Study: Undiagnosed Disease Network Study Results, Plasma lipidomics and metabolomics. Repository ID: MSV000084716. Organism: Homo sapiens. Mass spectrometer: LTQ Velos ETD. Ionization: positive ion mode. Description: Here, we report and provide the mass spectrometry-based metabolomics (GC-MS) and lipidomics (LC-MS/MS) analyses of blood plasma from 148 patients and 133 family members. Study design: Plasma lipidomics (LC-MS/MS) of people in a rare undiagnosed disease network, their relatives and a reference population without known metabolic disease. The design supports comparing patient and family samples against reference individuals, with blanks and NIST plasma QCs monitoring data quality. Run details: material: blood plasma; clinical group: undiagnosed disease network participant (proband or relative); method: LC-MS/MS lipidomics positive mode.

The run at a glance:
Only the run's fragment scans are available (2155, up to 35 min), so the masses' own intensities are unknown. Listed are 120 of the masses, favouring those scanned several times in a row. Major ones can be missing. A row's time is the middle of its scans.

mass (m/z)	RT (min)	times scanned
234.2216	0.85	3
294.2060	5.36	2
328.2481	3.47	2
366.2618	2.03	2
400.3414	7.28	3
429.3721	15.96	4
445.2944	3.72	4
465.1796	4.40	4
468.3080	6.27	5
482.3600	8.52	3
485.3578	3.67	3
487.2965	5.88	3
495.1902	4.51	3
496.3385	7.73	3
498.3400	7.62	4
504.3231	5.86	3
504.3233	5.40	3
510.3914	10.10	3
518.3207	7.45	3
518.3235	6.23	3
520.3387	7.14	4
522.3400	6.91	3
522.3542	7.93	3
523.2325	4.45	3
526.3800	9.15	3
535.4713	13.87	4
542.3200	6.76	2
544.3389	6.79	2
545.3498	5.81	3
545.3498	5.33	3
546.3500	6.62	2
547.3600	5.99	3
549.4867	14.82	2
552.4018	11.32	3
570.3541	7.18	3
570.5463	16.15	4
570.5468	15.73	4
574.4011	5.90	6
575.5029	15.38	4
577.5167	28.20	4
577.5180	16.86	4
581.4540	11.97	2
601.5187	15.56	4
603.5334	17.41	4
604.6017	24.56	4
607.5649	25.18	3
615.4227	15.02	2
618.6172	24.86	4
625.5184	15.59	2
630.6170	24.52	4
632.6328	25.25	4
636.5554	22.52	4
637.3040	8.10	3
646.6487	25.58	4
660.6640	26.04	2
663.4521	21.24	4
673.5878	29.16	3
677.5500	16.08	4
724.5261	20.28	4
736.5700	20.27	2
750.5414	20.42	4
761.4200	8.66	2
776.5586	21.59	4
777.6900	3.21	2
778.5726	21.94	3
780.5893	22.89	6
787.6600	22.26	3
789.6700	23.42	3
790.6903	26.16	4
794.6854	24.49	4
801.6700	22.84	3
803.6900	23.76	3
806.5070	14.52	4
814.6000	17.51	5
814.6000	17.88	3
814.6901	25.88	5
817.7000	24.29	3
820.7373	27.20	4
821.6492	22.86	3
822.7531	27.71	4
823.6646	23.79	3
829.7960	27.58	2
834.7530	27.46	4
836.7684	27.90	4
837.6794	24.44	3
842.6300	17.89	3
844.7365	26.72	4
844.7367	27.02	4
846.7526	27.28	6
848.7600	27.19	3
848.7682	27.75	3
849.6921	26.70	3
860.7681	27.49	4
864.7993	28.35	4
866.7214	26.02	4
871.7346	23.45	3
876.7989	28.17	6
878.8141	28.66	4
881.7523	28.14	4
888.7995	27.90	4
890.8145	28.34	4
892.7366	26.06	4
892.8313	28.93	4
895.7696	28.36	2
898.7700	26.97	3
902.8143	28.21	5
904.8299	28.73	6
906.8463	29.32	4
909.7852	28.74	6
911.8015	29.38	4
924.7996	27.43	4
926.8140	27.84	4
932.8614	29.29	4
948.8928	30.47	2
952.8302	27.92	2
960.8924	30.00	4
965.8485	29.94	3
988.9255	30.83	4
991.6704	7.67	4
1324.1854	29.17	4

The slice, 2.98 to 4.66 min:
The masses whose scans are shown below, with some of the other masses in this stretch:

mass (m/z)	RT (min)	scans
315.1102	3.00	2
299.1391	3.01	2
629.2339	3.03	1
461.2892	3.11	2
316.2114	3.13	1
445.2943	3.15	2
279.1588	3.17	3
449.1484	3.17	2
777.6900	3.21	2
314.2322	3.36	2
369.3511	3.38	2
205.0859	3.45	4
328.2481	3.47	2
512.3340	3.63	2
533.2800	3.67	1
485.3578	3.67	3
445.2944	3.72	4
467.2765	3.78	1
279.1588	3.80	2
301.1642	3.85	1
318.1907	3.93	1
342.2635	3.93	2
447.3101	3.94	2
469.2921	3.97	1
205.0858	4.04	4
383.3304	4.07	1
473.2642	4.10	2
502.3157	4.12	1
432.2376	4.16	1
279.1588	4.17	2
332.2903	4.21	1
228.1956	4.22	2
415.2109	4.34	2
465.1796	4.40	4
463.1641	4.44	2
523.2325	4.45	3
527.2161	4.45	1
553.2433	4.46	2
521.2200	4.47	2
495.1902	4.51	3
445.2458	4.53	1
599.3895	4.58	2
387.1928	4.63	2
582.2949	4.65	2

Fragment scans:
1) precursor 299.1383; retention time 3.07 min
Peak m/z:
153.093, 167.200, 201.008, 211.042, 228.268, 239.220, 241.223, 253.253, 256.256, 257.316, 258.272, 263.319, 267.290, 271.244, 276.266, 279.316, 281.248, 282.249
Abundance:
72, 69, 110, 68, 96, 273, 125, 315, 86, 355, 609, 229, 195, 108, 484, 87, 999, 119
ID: Tentative composition C17H19N2O3+. This scan alone may not settle the call. Much of the strong signal is not assigned to this ion.

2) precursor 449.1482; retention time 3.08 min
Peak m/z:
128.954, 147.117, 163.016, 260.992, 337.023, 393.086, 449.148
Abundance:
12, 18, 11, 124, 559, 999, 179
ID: Mass differences fit C4H8 to 393.086. Tentative formulas, best first: C19H31O8P2+ 0.39; C24H27NaO5P+ 0.13. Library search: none.

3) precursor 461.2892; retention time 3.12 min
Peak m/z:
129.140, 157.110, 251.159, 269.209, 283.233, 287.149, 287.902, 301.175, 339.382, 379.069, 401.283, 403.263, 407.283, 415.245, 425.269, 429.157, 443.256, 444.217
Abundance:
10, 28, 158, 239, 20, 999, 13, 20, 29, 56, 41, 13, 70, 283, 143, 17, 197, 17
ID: C27H41O6+; most likely C27H40O6 as [M+H]+. No structure assigned. Class: Steroids and steroid derivatives. This scan alone may not settle the call.
Annotated peaks: 287.149 C14H23O6+; 425.269 C27H37O4+ loss of 2 H2O

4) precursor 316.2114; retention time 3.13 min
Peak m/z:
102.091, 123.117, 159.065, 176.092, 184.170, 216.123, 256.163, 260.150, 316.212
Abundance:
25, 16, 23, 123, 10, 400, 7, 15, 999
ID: [M+H]+ of C16H29NO5; best candidate, uncertain: COC(=O)CCC(=O)OCCN1C(C)(C)CC(O)CC1(C)C.
Possible structures for C16H29NO5 [M+H]+ (probability): COC(=O)CCC(=O)OCCN1C(C)(C)CC(O)CC1(C)C, p=0.64; C=C(CC(=O)OC)OOCCN1C(C)(C)CC(O)CC1(C)C, p=0.06; COC(=O)CCC(=O)OCCN1C(C)(C)CCC(O)C1(C)C, p=0.03; other, p=0.27
Annotated peaks: 102.091 C5H12NO+; 159.065 C7H11O4+; 176.092 C7H14NO4+; 216.123 C10H18NO4+; 316.212 C16H30NO5+ precursor

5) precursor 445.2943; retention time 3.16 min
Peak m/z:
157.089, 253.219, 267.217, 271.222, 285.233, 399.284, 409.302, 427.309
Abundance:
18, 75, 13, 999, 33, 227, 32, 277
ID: Ion formula C27H41O5+; adduct and structure open. This scan alone may not settle the call. Much of the strong signal is not assigned to this ion.

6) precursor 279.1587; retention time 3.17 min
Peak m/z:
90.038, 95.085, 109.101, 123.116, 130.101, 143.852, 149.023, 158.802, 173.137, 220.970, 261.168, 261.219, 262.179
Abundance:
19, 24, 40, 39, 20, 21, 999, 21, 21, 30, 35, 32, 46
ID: Tentatively Dibutyl phthalate, CCCCOC(=O)c1ccccc1C(=O)OCCCC or a related isomer (C16H22O4, [M+H]+). Class: Benzene and substituted derivatives.
Annotated peaks: 149.023 C8H5O3+

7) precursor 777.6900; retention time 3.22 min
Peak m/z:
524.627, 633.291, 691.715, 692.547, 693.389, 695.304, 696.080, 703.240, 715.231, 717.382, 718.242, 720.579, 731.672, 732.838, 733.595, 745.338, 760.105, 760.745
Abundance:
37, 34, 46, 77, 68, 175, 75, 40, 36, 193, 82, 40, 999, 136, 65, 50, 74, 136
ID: Ion formula C47H94NaO6+; adduct and structure open. This scan alone may not settle the call. Much of the strong signal is not assigned to this ion.

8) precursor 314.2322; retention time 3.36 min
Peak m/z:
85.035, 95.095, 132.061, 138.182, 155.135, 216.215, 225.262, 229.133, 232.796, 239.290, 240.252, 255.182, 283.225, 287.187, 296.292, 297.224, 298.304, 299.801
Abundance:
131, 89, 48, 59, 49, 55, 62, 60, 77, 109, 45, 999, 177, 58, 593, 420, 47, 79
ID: Tentative composition C17H32NO4+. This scan alone may not settle the call. Much of the strong signal is not assigned to this ion.

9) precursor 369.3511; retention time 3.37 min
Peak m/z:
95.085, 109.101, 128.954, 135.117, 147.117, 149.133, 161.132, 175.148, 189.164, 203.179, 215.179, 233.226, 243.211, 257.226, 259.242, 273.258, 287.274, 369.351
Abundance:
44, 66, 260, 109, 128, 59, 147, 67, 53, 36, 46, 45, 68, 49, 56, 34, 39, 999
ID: [M+H-H2O]+ of C27H46O; best candidate, uncertain: Cholesterol, CC(C)CCCC(C)C1CCC2C3CC=C4CC(O)CCC4(C)C3CCC12C. Class: Steroids and steroid derivatives.
Possible structures for C27H46O [M+H-H2O]+ (probability): Cholesterol, CC(C)CCCC(C)C1CCC2C3CC=C4CC(O)CCC4(C)C3CCC12C, p=0.60; other, p=0.40
Annotated peaks: 95.085 C7H11+; 109.101 C8H13+; 135.117 C10H15+; 147.117 C11H15+; 149.133 C11H17+; 161.132 C12H17+; 175.148 C13H19+; 189.164 C14H21+; 203.179 C15H23+; 215.179 C16H23+; 233.226 C17H29+; 243.211 C18H27+; 257.226 C19H29+; 259.242 C19H31+; 273.258 C20H33+ loss of C7H12; 287.274 C21H35+ loss of C6H10; 369.351 C27H45+ precursor

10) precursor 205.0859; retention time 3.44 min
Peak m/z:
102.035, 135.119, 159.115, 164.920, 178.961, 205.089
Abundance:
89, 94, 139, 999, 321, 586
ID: Tentative composition C12H13O3+. This scan alone may not settle the call.

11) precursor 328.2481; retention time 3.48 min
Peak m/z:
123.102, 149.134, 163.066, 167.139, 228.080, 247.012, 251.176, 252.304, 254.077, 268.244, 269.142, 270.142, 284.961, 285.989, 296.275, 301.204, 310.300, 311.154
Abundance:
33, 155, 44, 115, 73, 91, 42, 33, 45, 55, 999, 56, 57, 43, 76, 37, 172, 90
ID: Ion formula C18H34NO4+; adduct and structure open. This scan alone may not settle the call. Much of the strong signal is not assigned to this ion.

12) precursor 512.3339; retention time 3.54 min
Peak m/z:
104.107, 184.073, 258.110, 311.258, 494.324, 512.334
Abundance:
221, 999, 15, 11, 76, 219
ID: A weak lead: LPC 16:0;O, C24H50NO8P, [M+H]+.
Annotated peaks: 104.107 C5H14NO+; 184.073 C5H15NO4P+; 494.324 C24H49NO7P+ loss of H2O; 512.334 C24H51NO8P+ precursor

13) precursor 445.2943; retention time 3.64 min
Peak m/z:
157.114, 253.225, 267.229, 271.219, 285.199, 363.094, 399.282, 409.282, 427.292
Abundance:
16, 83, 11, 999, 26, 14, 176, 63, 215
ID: Ion formula C27H41O5+; adduct and structure open. This scan alone may not settle the call. Much of the strong signal is not assigned to this ion.

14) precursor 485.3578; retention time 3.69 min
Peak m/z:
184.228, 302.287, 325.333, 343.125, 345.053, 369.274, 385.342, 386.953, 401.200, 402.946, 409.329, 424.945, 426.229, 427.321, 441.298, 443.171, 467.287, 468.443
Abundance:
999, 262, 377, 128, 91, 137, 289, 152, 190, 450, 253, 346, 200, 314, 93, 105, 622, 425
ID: Tentative composition C26H49N2O6+. This scan alone may not settle the call. Much of the strong signal is not assigned to this ion.

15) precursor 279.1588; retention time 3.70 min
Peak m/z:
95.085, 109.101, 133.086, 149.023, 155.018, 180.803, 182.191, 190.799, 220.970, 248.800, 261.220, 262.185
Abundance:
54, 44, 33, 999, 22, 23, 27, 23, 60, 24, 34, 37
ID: C16H23O4+; most likely C16H22O4 as [M+H]+. No structure assigned. Class: Benzene and substituted derivatives.
Annotated peaks: 95.085 C7H11+; 109.101 C8H13+; 149.023 C8H5O3+

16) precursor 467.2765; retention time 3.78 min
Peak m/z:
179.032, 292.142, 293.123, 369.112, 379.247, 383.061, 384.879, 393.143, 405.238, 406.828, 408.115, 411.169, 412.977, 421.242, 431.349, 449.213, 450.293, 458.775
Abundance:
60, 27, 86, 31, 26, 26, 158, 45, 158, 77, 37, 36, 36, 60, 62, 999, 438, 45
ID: Ion formula C27H40NaO5+; adduct and structure open. Another ion of the same compound would help confirm this. Much of the strong signal is not assigned to this ion.

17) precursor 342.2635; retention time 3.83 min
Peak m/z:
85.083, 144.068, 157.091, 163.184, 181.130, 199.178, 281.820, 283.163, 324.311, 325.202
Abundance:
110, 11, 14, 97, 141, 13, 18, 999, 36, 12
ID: Tentative composition C19H36NO4+. This scan alone may not settle the call. Much of the strong signal is not assigned to this ion.

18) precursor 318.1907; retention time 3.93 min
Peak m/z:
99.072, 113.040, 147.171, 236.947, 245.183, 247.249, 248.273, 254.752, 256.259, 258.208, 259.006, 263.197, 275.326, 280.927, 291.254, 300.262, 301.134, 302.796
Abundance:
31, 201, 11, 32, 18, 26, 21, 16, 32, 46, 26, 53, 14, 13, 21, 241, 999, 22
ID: Ion formula C15H28NO6+; adduct and structure open. This scan alone may not settle the call. Much of the strong signal is not assigned to this ion.

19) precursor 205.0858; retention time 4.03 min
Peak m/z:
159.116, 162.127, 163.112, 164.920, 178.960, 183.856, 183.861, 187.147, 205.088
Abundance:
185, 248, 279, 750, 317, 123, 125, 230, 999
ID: Tentative composition C12H13O3+. This scan alone may not settle the call.

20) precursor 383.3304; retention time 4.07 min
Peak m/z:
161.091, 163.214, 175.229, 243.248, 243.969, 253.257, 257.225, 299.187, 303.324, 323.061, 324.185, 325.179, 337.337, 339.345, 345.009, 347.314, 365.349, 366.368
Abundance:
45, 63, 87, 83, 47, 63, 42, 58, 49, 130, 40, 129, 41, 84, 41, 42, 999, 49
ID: Tentative composition C27H43O+. This scan alone may not settle the call. Much of the strong signal is not assigned to this ion.

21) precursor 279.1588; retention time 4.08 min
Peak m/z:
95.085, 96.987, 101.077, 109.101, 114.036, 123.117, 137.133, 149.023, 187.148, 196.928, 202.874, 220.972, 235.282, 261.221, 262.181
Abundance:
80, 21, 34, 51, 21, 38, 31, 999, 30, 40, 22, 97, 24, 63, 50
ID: C16H23O4+; most likely C16H22O4 as [M+H]+. No structure assigned. Class: Benzene and substituted derivatives.
Annotated peaks: 95.085 C7H11+; 109.101 C8H13+; 149.023 C8H5O3+

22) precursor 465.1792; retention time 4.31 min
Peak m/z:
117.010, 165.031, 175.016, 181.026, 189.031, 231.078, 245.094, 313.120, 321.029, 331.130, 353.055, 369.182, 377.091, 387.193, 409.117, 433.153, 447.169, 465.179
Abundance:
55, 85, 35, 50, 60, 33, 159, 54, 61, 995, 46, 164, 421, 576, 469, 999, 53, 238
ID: Mass differences fit CH4O to 433.153, C4H8 to 409.117. Tentative formulas, best first: C20H35O8P2+ 0.66. The first would be C20H34O8P2 as [M+H]+. Assuming C20H35O8P2+: fragments: 447.169 C20H33O7P2+, 433.153 C19H31O7P2+, 409.117 C16H27O8P2+, 377.091 C15H23O7P2+, 369.182 C19H30O5P+, 353.055 C12H19O8P2+, 321.029 C11H15O7P2+, 313.120 C15H22O5P+, 245.094 C11H18O4P+, 189.031 C7H10O4P+, 181.026 C5H10O5P+, 165.031 C5H10O4P+. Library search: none.

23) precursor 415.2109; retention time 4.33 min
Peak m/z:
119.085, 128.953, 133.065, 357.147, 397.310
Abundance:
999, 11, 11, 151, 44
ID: Tentative composition C24H31O6+.
Possible structures for C24H30O6 [M+H]+ (probability): CCc1ccc(C2OC3COC(c4ccc(CC)cc4)OC3C(C(O)CO)O2)cc1, p=0.19; Dimethyldibenzylidene sorbitol, Cc1ccc(C2OC3COC(c4ccc(C)c(C)c4)OC3C(C(O)CO)O2)cc1C, p=0.05; other, p=0.76
Annotated peaks: 119.085 C9H11+

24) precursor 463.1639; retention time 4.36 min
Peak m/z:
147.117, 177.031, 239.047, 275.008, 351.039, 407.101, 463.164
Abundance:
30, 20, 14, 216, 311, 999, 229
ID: Mass differences fit C4H8 to 407.101. Tentative formulas, best first: C20H33O8P2+ 0.45. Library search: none.

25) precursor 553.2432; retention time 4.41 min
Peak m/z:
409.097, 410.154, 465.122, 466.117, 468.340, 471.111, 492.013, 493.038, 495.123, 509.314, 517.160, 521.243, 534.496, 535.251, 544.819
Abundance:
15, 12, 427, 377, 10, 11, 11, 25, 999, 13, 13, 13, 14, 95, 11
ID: Tentative composition C32H33N4O5+. Much of the strong signal is not assigned to this ion.

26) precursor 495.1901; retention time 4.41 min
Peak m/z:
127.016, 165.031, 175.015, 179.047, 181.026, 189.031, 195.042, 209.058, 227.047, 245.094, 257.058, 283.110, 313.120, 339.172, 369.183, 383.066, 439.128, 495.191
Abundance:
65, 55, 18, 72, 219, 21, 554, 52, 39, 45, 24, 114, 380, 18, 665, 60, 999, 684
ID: Mass differences fit C4H8 to 439.128. Tentative formulas, best first: C21H37O9P2+ 0.83. The first would be C21H36O9P2 as [M+H]+. Assuming C21H37O9P2+: assigned ions: 439.128 C17H29O9P2+, 383.066 C13H21O9P2+, 369.183 C19H30O5P+, 313.120 C15H22O5P+, 283.110 C14H20O4P+, 245.094 C11H18O4P+, 209.058 C7H14O5P+, 195.042 C6H12O5P+, 181.026 C5H10O5P+, 179.047 C6H12O4P+, 165.031 C5H10O4P+, 127.016 C2H8O4P+. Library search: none.

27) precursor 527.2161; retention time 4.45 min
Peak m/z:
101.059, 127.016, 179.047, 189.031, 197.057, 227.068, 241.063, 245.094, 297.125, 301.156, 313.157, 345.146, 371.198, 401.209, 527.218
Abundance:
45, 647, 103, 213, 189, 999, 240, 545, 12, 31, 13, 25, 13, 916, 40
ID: C22H41O10P2+; most likely C22H40O10P2 as [M+H]+. No structure assigned.
Possible structures for C22H40O10P2 [M+H]+ (probability): COP(=O)(OC)OCC(CO)(CO)COP(=O)(OC)Oc1ccc(C(C)(C)C)cc1C(C)(C)C (in silico), p=0.14; other, p=0.86
Annotated peaks: 101.059 C5H9O2+; 127.016 C2H8O4P+; 179.047 C6H12O4P+; 189.031 C7H10O4P+; 197.057 C6H14O5P+; 227.068 C7H16O6P+; 241.063 C11H14O4P+; 245.094 C11H18O4P+; 401.209 C20H34O6P+; 527.218 C22H41O10P2+ precursor

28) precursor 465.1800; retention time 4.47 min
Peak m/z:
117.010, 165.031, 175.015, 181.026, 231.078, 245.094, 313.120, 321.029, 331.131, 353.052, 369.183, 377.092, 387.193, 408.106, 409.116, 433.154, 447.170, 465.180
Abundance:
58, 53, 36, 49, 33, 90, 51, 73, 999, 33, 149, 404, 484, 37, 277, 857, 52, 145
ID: Mass differences fit CH4O to 433.154. Tentative formulas, best first: C20H35O8P2+ 0.35. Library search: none.

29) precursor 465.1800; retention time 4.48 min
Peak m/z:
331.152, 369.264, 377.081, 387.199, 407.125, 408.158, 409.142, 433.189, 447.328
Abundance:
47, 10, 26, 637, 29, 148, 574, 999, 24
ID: Tentative formulas, best first: C29H25N2O4+ 0.67; C21H29N4O6S+ 0.08. The first would be C29H24N2O4 as [M+H]+. Assuming C29H25N2O4+: fragments: 409.142 C27H21O4+, 408.158 C27H22NO3+. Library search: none.

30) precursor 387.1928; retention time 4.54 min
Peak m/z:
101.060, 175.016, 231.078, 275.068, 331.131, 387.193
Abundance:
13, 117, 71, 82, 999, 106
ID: Mass differences fit C4H8 to 331.131. Tentative formulas, best first: C19H32O6P+ 0.22. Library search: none.

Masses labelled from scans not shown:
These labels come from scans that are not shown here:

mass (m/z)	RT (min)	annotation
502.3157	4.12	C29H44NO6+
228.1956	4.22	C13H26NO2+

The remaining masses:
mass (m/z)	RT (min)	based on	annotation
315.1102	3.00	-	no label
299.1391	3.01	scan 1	tentatively C17H19N2O3+ (the spectrum may be mixed)
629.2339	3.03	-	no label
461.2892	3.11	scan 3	probably C27H40O6 [M+H]+
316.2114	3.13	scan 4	tentatively COC(=O)CCC(=O)OCCN1C(C)(C)CC(O)CC1(C)C, C16H29NO5 [M+H]+, usually a lab contaminant
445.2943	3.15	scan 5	probably C27H41O5+ (the spectrum may be mixed)
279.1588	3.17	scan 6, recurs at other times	tentatively Dibutyl phthalate or an isomer, C16H22O4 [M+H]+, usually a lab contaminant (perhaps background, or a peak's tail)
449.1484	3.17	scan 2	no label
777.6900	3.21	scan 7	probably C47H94NaO6+ (the spectrum may be mixed)
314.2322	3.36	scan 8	tentatively C17H32NO4+ (the spectrum may be mixed)
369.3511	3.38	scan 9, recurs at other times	tentatively Cholesterol, C27H46O [M+H-H2O]+ (perhaps background, or a peak's tail)
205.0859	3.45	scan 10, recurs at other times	tentatively C12H13O3+ (perhaps background, or a peak's tail)
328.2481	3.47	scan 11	probably C18H34NO4+ (the spectrum may be mixed)
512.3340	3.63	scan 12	tentatively LPC 16:0;O, C24H50NO8P [M+H]+
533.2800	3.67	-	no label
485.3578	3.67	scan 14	tentatively C26H49N2O6+ (the spectrum may be mixed)
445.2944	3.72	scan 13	probably C27H41O5+ (the spectrum may be mixed)
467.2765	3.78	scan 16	probably C27H40NaO5+ (the spectrum may be mixed)
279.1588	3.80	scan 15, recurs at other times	probably C16H22O4 [M+H]+ (perhaps background, or a peak's tail)
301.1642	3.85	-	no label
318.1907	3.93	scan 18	probably C15H28NO6+ (the spectrum may be mixed)
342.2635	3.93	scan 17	tentatively C19H36NO4+ (the spectrum may be mixed)
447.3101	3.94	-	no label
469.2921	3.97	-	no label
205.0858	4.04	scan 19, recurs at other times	tentatively C12H13O3+ (perhaps background, or a peak's tail)
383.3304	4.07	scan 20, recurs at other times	tentatively C27H43O+ (the spectrum may be mixed) (perhaps background, or a peak's tail)
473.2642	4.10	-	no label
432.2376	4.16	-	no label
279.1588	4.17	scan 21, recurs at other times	probably C16H22O4 [M+H]+ (perhaps background, or a peak's tail)
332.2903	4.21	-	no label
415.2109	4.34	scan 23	tentatively C24H31O6+
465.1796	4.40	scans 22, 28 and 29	no label
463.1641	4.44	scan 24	no label
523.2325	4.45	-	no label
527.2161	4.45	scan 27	probably C22H40O10P2 [M+H]+
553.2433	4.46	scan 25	tentatively C32H33N4O5+ (the spectrum may be mixed)
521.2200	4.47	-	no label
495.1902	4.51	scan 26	no label
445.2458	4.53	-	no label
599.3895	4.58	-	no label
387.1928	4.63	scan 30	no label
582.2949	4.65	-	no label